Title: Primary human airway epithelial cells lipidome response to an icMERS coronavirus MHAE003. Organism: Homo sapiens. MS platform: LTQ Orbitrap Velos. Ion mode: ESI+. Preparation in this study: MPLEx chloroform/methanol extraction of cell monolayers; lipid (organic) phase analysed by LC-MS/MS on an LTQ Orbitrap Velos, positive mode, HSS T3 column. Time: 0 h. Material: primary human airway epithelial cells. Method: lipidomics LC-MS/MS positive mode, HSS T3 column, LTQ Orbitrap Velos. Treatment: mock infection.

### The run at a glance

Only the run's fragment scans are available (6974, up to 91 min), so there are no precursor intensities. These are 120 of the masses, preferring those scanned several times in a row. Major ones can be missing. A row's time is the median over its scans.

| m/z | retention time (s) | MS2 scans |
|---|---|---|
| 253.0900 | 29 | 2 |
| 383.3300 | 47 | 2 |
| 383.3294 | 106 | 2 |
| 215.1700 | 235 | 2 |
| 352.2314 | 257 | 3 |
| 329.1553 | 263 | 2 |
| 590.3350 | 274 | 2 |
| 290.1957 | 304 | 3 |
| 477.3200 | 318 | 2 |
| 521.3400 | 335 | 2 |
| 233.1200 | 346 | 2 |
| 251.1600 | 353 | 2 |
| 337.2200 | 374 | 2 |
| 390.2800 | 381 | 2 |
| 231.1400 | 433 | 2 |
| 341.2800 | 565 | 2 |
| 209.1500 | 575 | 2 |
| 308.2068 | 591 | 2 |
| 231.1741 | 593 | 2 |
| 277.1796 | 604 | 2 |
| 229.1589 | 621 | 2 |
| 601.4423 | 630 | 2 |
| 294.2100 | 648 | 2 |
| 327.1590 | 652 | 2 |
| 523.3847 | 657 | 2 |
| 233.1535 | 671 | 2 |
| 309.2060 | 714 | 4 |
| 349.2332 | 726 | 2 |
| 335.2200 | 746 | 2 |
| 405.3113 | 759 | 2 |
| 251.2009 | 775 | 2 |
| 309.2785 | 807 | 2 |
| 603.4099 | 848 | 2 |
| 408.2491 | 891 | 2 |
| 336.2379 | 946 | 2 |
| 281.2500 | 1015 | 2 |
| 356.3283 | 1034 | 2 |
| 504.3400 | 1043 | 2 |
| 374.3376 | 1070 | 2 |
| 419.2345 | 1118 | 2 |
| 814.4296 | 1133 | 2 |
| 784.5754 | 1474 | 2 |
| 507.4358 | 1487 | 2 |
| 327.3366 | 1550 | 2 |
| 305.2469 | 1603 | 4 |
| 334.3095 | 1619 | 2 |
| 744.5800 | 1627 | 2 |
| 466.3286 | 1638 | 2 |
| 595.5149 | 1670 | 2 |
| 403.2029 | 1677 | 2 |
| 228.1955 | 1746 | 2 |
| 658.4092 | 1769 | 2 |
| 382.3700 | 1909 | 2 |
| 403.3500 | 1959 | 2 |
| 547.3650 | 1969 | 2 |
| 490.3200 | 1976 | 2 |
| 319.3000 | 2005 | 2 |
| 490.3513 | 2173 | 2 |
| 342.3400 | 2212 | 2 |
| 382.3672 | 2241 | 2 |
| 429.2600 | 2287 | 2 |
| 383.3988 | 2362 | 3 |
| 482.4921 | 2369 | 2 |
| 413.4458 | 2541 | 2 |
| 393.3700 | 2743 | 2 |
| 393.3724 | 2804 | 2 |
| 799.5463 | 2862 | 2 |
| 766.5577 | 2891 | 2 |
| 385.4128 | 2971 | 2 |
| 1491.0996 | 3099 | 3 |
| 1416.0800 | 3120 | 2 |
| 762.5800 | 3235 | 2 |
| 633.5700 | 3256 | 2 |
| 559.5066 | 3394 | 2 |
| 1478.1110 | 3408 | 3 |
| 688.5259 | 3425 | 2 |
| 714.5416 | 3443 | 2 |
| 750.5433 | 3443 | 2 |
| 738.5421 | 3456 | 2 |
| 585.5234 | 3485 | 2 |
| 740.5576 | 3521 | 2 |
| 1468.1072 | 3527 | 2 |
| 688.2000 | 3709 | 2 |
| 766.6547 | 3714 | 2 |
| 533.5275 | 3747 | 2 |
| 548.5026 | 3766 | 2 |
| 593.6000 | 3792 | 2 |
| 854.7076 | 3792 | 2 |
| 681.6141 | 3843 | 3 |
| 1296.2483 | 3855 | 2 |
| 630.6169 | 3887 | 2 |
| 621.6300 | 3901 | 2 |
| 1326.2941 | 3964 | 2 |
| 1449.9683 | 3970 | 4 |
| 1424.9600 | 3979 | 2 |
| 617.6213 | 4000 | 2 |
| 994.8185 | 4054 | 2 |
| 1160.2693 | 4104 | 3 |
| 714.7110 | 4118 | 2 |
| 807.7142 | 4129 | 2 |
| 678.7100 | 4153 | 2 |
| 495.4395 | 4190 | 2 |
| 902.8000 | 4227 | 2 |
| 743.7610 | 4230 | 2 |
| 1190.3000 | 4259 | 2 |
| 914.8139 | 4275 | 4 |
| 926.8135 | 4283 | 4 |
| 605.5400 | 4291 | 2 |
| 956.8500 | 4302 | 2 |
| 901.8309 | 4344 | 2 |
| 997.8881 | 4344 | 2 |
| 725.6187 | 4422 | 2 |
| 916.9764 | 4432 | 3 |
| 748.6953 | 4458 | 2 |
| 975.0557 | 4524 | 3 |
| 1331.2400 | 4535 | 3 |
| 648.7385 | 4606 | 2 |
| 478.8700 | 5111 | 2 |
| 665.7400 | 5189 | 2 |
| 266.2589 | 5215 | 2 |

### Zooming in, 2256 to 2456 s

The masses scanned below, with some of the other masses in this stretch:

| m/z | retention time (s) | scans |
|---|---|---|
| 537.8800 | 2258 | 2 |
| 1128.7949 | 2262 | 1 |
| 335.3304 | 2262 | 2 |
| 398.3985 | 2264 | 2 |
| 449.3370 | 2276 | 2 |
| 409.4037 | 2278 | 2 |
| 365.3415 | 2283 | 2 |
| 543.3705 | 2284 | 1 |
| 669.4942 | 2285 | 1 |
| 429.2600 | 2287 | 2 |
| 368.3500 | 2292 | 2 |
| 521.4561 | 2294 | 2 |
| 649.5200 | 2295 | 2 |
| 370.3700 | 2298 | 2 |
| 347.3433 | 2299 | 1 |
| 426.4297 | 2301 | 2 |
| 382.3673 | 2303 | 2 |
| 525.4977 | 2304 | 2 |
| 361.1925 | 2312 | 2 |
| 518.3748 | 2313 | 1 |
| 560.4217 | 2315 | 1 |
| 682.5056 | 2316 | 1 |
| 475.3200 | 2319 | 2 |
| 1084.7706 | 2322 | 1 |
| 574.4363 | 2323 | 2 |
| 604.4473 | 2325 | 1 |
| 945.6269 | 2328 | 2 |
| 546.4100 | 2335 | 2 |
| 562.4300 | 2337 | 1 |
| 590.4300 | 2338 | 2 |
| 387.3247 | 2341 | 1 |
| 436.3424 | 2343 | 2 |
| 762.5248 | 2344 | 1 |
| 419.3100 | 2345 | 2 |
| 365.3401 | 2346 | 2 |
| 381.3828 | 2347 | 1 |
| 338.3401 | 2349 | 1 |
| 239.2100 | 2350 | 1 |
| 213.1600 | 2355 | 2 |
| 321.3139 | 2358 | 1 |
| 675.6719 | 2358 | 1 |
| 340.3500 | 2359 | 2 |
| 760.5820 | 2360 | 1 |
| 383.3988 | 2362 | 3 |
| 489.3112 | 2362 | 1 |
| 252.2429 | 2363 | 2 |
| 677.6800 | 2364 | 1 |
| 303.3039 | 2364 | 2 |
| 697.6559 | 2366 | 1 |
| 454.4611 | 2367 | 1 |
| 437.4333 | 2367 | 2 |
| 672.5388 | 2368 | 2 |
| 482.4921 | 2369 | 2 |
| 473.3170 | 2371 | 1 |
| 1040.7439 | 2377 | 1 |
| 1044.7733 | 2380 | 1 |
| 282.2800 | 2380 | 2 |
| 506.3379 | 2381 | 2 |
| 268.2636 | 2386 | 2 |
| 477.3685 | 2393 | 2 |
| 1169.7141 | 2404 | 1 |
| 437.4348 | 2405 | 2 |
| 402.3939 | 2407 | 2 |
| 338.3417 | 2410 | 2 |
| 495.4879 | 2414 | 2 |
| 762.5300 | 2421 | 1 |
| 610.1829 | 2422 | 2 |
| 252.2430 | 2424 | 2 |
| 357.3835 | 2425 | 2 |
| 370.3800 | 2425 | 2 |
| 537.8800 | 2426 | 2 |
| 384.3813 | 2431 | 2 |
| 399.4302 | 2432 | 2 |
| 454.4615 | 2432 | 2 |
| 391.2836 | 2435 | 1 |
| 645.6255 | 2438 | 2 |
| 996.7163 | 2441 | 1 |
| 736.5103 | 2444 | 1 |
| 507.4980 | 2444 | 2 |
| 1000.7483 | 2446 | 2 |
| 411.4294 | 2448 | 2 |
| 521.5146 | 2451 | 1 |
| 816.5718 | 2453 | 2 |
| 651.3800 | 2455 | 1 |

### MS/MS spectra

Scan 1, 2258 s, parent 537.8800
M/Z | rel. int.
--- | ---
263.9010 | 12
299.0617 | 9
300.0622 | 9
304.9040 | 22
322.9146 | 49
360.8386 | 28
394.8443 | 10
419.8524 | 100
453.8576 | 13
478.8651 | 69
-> Likely inorganic or metal-containing ion. Estimated probability 0.80.

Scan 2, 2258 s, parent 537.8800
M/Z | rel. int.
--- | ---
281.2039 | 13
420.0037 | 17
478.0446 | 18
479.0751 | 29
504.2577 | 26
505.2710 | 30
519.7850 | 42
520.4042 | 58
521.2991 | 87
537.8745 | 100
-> Likely inorganic or metal-containing ion. This scan alone may not settle the call. Estimated probability 0.78.

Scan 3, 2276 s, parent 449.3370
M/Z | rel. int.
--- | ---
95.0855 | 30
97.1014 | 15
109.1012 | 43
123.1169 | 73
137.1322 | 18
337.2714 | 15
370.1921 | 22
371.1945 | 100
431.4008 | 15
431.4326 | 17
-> By mass alone: 137.1322 C10H17+, 123.1169 C9H15+, 109.1012 C8H13+, 97.1014 C7H13+, 95.0855 C7H11+.

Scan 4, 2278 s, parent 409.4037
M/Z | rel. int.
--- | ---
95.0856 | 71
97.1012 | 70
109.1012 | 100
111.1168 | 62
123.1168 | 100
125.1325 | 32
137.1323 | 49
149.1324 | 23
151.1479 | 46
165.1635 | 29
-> Ion C27H53O2+, likely [M+H]+ of C27H52O2; structure open. Estimated probability 0.94.
Fragment ions: 95.0856 C7H11+ | 97.1012 C7H13+ | 109.1012 C8H13+ | 111.1168 C8H15+ | 123.1168 C9H15+ | 125.1325 C9H17+ | 137.1323 C10H17+ | 149.1324 C11H17+ | 151.1479 C11H19+ | 165.1635 C12H21+

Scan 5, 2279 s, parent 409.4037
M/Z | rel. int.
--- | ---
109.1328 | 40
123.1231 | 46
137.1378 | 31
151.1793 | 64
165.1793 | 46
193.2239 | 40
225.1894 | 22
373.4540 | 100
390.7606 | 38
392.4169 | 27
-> The ion is C27H53O2+. This scan alone may not settle the call. Some main peaks are unassigned, so the spectrum may be mixed.

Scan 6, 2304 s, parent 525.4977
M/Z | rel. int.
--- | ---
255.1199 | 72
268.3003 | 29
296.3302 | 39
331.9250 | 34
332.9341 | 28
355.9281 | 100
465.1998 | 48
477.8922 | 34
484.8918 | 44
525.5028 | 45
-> Unknown.

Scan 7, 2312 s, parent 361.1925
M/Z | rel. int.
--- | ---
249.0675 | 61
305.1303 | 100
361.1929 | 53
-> Ion C21H30O3P+, likely [M+H]+ of C21H29O3P; structure open. Estimated probability 0.70.
Ranked candidates for C21H29O3P [M+H]+: CC(C)(C)c1ccc(OP(C)(=O)Oc2ccc(C(C)(C)C)cc2)cc1: 20% | CC(C)(C)c1ccccc1OP(C)(=O)Oc1ccccc1C(C)(C)C (in silico): 4% | none of these: 76%
Fragment ions: 249.0675 C13H14O3P+ loss of C8H16 | 305.1303 C17H22O3P+ loss of C4H8 | 361.1929 C21H30O3P+ precursor

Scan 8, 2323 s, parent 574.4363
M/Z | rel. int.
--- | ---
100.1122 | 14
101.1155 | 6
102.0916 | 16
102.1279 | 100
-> Ranked ion formulas (unconfirmed): C35H61NO3P+, score 0.85. Top candidate: [M+H]+ of C35H60NO3P. If C35H61NO3P+: peaks explained: 102.1279 C6H16N+, 100.1122 C6H14N+.

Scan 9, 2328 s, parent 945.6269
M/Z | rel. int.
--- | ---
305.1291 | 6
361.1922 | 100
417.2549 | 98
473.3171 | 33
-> Ion formula probably C58H91O6P2+. Estimated probability 0.65. Likely class: Benzene and substituted derivatives.
Ranked candidates for C29H45O3P [2M+H]+: bis(2,4-ditert-butylphenyl) methyl phosphite, COP(Oc1ccc(C(C)(C)C)cc1C(C)(C)C)Oc1ccc(C(C)(C)C)cc1C(C)(C)C: 29% | CC(C)(C)c1ccc(OP(C)(=O)Oc2ccc(C(C)(C)C)cc2C(C)(C)C)c(C(C)(C)C)c1: 11% | none of these: 60%

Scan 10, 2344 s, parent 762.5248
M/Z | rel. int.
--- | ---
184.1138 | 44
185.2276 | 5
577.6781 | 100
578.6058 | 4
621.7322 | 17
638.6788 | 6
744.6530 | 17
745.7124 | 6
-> Ion formula probably C40H77NO10P+. This scan alone may not settle the call. Some main peaks are unassigned, so the spectrum may be mixed.

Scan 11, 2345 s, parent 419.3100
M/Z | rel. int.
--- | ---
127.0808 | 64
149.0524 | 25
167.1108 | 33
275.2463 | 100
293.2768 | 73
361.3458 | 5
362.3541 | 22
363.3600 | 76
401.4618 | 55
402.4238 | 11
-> Ion formula probably C18H35N12+. This scan alone may not settle the call. Some main peaks are unassigned, so the spectrum may be mixed.

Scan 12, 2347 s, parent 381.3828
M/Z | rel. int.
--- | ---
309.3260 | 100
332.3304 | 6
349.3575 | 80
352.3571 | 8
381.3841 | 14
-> Ion formula probably C24H49N2O+. This scan alone may not settle the call. Estimated probability 0.70.
Fragment ions: 309.3260 C20H41N2+ loss of C4H8O | 332.3304 C23H42N+ | 349.3575 C23H45N2+ loss of CH4O | 352.3571 C23H46NO+ loss of CH3N | 381.3841 C24H49N2O+ precursor

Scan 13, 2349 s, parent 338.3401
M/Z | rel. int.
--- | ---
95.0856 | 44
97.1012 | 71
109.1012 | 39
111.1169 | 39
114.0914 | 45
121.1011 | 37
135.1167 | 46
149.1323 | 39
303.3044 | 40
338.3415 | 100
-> Ion C22H44NO+, likely [M+H]+ of C22H43NO; structure open. Estimated probability 0.95. Likely class: Fatty Acyls.
Fragment ions: 95.0856 C7H11+ | 97.1012 C7H13+ | 109.1012 C8H13+ | 111.1169 C8H15+ | 114.0914 C6H12NO+ | 121.1011 C9H13+ | 135.1167 C10H15+ | 149.1323 C11H17+ | 303.3044 C22H39+ loss of H2O + NH3 | 338.3415 C22H44NO+ precursor

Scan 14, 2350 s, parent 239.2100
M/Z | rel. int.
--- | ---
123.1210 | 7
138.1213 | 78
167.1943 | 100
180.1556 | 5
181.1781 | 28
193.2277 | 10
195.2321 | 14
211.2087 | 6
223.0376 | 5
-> Ion formula probably C14H27N2O+. This scan alone may not settle the call. Some main peaks are unassigned, so the spectrum may be mixed.

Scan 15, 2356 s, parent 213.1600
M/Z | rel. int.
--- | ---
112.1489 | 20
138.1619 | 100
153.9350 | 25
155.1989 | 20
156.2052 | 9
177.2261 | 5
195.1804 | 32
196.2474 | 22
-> The ion is C11H21N2O2+. This scan alone may not settle the call. Some main peaks are unassigned, so the spectrum may be mixed.

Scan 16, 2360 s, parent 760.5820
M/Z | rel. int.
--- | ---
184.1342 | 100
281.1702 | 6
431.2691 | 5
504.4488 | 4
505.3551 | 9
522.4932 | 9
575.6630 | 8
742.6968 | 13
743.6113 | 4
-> A weak lead: PC 34:1, C42H83NO8P, [M]+. Estimated probability 0.56.
Fragment ions: 184.1342 C10H18NO2+

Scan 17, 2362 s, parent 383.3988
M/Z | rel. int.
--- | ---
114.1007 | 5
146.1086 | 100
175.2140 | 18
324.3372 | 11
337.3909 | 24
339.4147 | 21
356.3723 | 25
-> The ion is C24H51N2O+. This scan alone may not settle the call.

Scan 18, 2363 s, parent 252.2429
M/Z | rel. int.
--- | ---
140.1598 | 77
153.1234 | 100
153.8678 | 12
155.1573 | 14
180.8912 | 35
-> The ion is C15H30N3+. This scan alone may not settle the call. Some main peaks are unassigned, so the spectrum may be mixed.

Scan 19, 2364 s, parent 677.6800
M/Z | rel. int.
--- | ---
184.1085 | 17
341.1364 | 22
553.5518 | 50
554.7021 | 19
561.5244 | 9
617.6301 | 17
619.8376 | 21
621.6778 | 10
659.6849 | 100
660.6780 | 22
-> Likely inorganic or metal-containing ion. Estimated probability 0.65.

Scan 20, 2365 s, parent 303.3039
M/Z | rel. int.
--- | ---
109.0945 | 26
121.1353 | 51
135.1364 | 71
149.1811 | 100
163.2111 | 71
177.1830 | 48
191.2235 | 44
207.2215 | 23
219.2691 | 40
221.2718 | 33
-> The ion is C22H39+. This scan alone may not settle the call. Some main peaks are unassigned, so the spectrum may be mixed.

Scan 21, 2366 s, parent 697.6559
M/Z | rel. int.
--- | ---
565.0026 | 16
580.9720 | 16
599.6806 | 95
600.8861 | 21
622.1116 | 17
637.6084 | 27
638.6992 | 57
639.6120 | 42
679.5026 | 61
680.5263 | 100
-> Likely inorganic or metal-containing ion. Estimated probability 0.65.

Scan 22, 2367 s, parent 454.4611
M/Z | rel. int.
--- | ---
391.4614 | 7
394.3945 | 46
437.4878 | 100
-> Ion formula probably C29H60NO2+. This scan alone may not settle the call. Some main peaks are unassigned, so the spectrum may be mixed.

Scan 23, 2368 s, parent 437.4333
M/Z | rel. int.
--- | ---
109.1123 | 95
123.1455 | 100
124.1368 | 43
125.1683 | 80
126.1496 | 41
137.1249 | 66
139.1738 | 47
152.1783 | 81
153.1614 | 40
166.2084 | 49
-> Ion formula probably C29H57O2+. This scan alone may not settle the call. Some main peaks are unassigned, so the spectrum may be mixed.

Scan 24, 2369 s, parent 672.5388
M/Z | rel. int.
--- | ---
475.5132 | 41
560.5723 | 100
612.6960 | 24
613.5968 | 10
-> Ion formula probably C38H74NO8+. Some main peaks are unassigned, so the spectrum may be mixed.

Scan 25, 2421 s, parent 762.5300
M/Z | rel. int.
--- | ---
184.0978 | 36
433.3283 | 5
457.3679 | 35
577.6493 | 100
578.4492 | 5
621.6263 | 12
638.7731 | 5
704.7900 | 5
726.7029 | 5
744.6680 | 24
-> Ion formula probably C40H77NO10P+. This scan alone may not settle the call. Some main peaks are unassigned, so the spectrum may be mixed.

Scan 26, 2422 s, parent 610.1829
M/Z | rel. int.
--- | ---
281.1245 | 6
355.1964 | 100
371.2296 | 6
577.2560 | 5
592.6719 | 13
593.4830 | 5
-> Likely siloxane background ion. This scan alone may not settle the call. Estimated probability 0.93.

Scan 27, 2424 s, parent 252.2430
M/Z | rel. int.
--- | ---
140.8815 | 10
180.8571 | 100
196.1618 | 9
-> The ion is C15H30N3+. This scan alone may not settle the call. Some main peaks are unassigned, so the spectrum may be mixed.

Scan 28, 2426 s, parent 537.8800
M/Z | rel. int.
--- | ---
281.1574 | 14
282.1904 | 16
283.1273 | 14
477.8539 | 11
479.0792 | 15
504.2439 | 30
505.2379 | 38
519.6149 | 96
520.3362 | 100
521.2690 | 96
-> Likely inorganic or metal-containing ion. This scan alone may not settle the call. Estimated probability 0.78.

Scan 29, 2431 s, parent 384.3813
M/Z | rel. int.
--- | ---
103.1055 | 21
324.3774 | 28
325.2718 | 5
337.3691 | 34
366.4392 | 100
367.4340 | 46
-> The ion is C24H50NO2+. This scan alone may not settle the call. Some main peaks are unassigned, so the spectrum may be mixed.

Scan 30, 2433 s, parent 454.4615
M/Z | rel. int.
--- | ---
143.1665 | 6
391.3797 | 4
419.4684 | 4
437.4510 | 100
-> The ion is C29H60NO2+. This scan alone may not settle the call. Some main peaks are unassigned, so the spectrum may be mixed.

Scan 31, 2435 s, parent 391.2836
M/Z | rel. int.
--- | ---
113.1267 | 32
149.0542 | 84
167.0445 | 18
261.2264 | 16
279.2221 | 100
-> Ion formula probably C24H39O4+. This scan alone may not settle the call. Some main peaks are unassigned, so the spectrum may be mixed.

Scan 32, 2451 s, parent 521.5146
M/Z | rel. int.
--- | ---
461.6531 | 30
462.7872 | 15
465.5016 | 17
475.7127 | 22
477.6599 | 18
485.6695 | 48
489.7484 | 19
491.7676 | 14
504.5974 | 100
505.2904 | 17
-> Likely inorganic or metal-containing ion. Estimated probability 0.65.

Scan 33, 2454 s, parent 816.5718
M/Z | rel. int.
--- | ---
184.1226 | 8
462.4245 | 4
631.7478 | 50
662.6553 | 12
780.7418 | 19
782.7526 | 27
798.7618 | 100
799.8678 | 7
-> Ion formula probably C44H83NO10P+. This scan alone may not settle the call. Some main peaks are unassigned, so the spectrum may be mixed.

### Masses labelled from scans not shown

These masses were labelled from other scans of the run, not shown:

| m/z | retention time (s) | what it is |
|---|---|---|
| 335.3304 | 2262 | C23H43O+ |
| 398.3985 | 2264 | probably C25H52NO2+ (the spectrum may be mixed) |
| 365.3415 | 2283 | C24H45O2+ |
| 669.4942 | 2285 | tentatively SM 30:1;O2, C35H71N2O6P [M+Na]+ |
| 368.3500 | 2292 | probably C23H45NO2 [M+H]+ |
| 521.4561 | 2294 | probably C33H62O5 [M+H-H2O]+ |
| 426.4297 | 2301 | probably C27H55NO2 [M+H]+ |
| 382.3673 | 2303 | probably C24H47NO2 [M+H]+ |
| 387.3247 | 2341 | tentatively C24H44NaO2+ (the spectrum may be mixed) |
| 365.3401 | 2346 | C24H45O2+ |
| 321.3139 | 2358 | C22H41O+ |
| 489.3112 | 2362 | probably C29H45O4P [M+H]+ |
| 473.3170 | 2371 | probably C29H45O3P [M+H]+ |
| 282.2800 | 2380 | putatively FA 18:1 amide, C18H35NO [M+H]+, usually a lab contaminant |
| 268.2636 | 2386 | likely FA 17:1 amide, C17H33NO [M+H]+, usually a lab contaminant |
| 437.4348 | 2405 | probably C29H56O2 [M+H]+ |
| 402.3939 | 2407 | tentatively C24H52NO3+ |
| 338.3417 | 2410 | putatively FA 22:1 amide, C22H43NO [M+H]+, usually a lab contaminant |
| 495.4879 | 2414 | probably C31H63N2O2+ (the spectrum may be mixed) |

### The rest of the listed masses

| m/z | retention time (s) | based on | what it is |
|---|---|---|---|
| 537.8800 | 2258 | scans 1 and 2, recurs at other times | probably an inorganic or metal-containing ion (perhaps background, or a peak's tail) |
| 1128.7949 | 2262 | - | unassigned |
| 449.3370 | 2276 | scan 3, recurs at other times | unassigned (perhaps background, or a peak's tail) |
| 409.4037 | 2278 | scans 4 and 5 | probably C27H52O2 [M+H]+ |
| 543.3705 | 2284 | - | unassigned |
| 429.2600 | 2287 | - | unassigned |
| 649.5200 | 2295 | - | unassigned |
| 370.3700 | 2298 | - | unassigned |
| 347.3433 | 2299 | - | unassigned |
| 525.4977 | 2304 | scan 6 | unassigned |
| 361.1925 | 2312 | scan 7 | probably C21H29O3P [M+H]+ |
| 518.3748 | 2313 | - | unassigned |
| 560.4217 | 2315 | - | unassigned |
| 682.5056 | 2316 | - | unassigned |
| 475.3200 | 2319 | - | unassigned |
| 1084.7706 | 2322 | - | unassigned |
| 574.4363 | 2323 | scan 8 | unassigned |
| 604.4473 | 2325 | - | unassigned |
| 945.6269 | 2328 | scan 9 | tentatively C58H91O6P2+ |
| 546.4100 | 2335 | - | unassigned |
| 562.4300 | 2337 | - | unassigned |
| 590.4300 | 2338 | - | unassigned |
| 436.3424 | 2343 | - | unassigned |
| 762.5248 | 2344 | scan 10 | tentatively C40H77NO10P+ (the spectrum may be mixed) |
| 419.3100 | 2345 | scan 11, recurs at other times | tentatively C18H35N12+ (the spectrum may be mixed) (perhaps background, or a peak's tail) |
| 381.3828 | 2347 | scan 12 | tentatively C24H49N2O+ |
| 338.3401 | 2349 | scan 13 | probably C22H43NO [M+H]+ |
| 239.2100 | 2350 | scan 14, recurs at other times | tentatively C14H27N2O+ (the spectrum may be mixed) (perhaps background, or a peak's tail) |
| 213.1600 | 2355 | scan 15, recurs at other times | probably C11H21N2O2+ (the spectrum may be mixed) (perhaps background, or a peak's tail) |
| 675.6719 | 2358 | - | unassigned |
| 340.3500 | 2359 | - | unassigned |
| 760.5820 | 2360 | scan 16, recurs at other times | tentatively PC 34:1, C42H83NO8P [M]+ (perhaps background, or a peak's tail) |
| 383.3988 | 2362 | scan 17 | probably C24H51N2O+ |
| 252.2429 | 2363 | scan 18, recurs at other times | probably C15H30N3+ (the spectrum may be mixed) (perhaps background, or a peak's tail) |
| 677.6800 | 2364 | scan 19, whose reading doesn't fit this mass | unassigned |
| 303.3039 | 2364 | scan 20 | probably C22H39+ (the spectrum may be mixed) |
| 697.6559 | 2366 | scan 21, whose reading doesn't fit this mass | unassigned |
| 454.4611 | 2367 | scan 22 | tentatively C29H60NO2+ (the spectrum may be mixed) |
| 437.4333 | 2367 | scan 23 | tentatively C29H57O2+ (the spectrum may be mixed) |
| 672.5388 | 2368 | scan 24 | tentatively C38H74NO8+ (the spectrum may be mixed) |
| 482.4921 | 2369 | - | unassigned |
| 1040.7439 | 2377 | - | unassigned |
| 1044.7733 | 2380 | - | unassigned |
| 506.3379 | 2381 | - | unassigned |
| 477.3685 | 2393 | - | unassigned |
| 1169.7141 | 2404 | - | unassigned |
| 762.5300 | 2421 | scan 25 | tentatively C40H77NO10P+ (the spectrum may be mixed) |
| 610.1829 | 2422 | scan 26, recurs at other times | probably a siloxane background ion (perhaps background, or a peak's tail) |
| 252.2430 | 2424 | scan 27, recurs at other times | probably C15H30N3+ (the spectrum may be mixed) (perhaps background, or a peak's tail) |
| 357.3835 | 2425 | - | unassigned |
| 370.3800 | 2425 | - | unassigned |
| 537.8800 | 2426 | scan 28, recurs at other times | probably an inorganic or metal-containing ion (perhaps background, or a peak's tail) |
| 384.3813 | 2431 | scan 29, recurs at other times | probably C24H50NO2+ (the spectrum may be mixed) (perhaps background, or a peak's tail) |
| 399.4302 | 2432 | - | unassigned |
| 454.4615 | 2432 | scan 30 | probably C29H60NO2+ (the spectrum may be mixed) |
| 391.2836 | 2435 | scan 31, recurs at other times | tentatively C24H39O4+ (the spectrum may be mixed) (perhaps background, or a peak's tail) |
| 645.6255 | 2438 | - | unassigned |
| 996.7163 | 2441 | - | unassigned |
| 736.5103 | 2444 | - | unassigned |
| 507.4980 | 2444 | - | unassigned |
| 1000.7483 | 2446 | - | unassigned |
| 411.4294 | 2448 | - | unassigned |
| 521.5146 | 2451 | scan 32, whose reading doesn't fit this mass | unassigned |
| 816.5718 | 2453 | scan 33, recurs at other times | tentatively C44H83NO10P+ (the spectrum may be mixed) (perhaps background, or a peak's tail) |
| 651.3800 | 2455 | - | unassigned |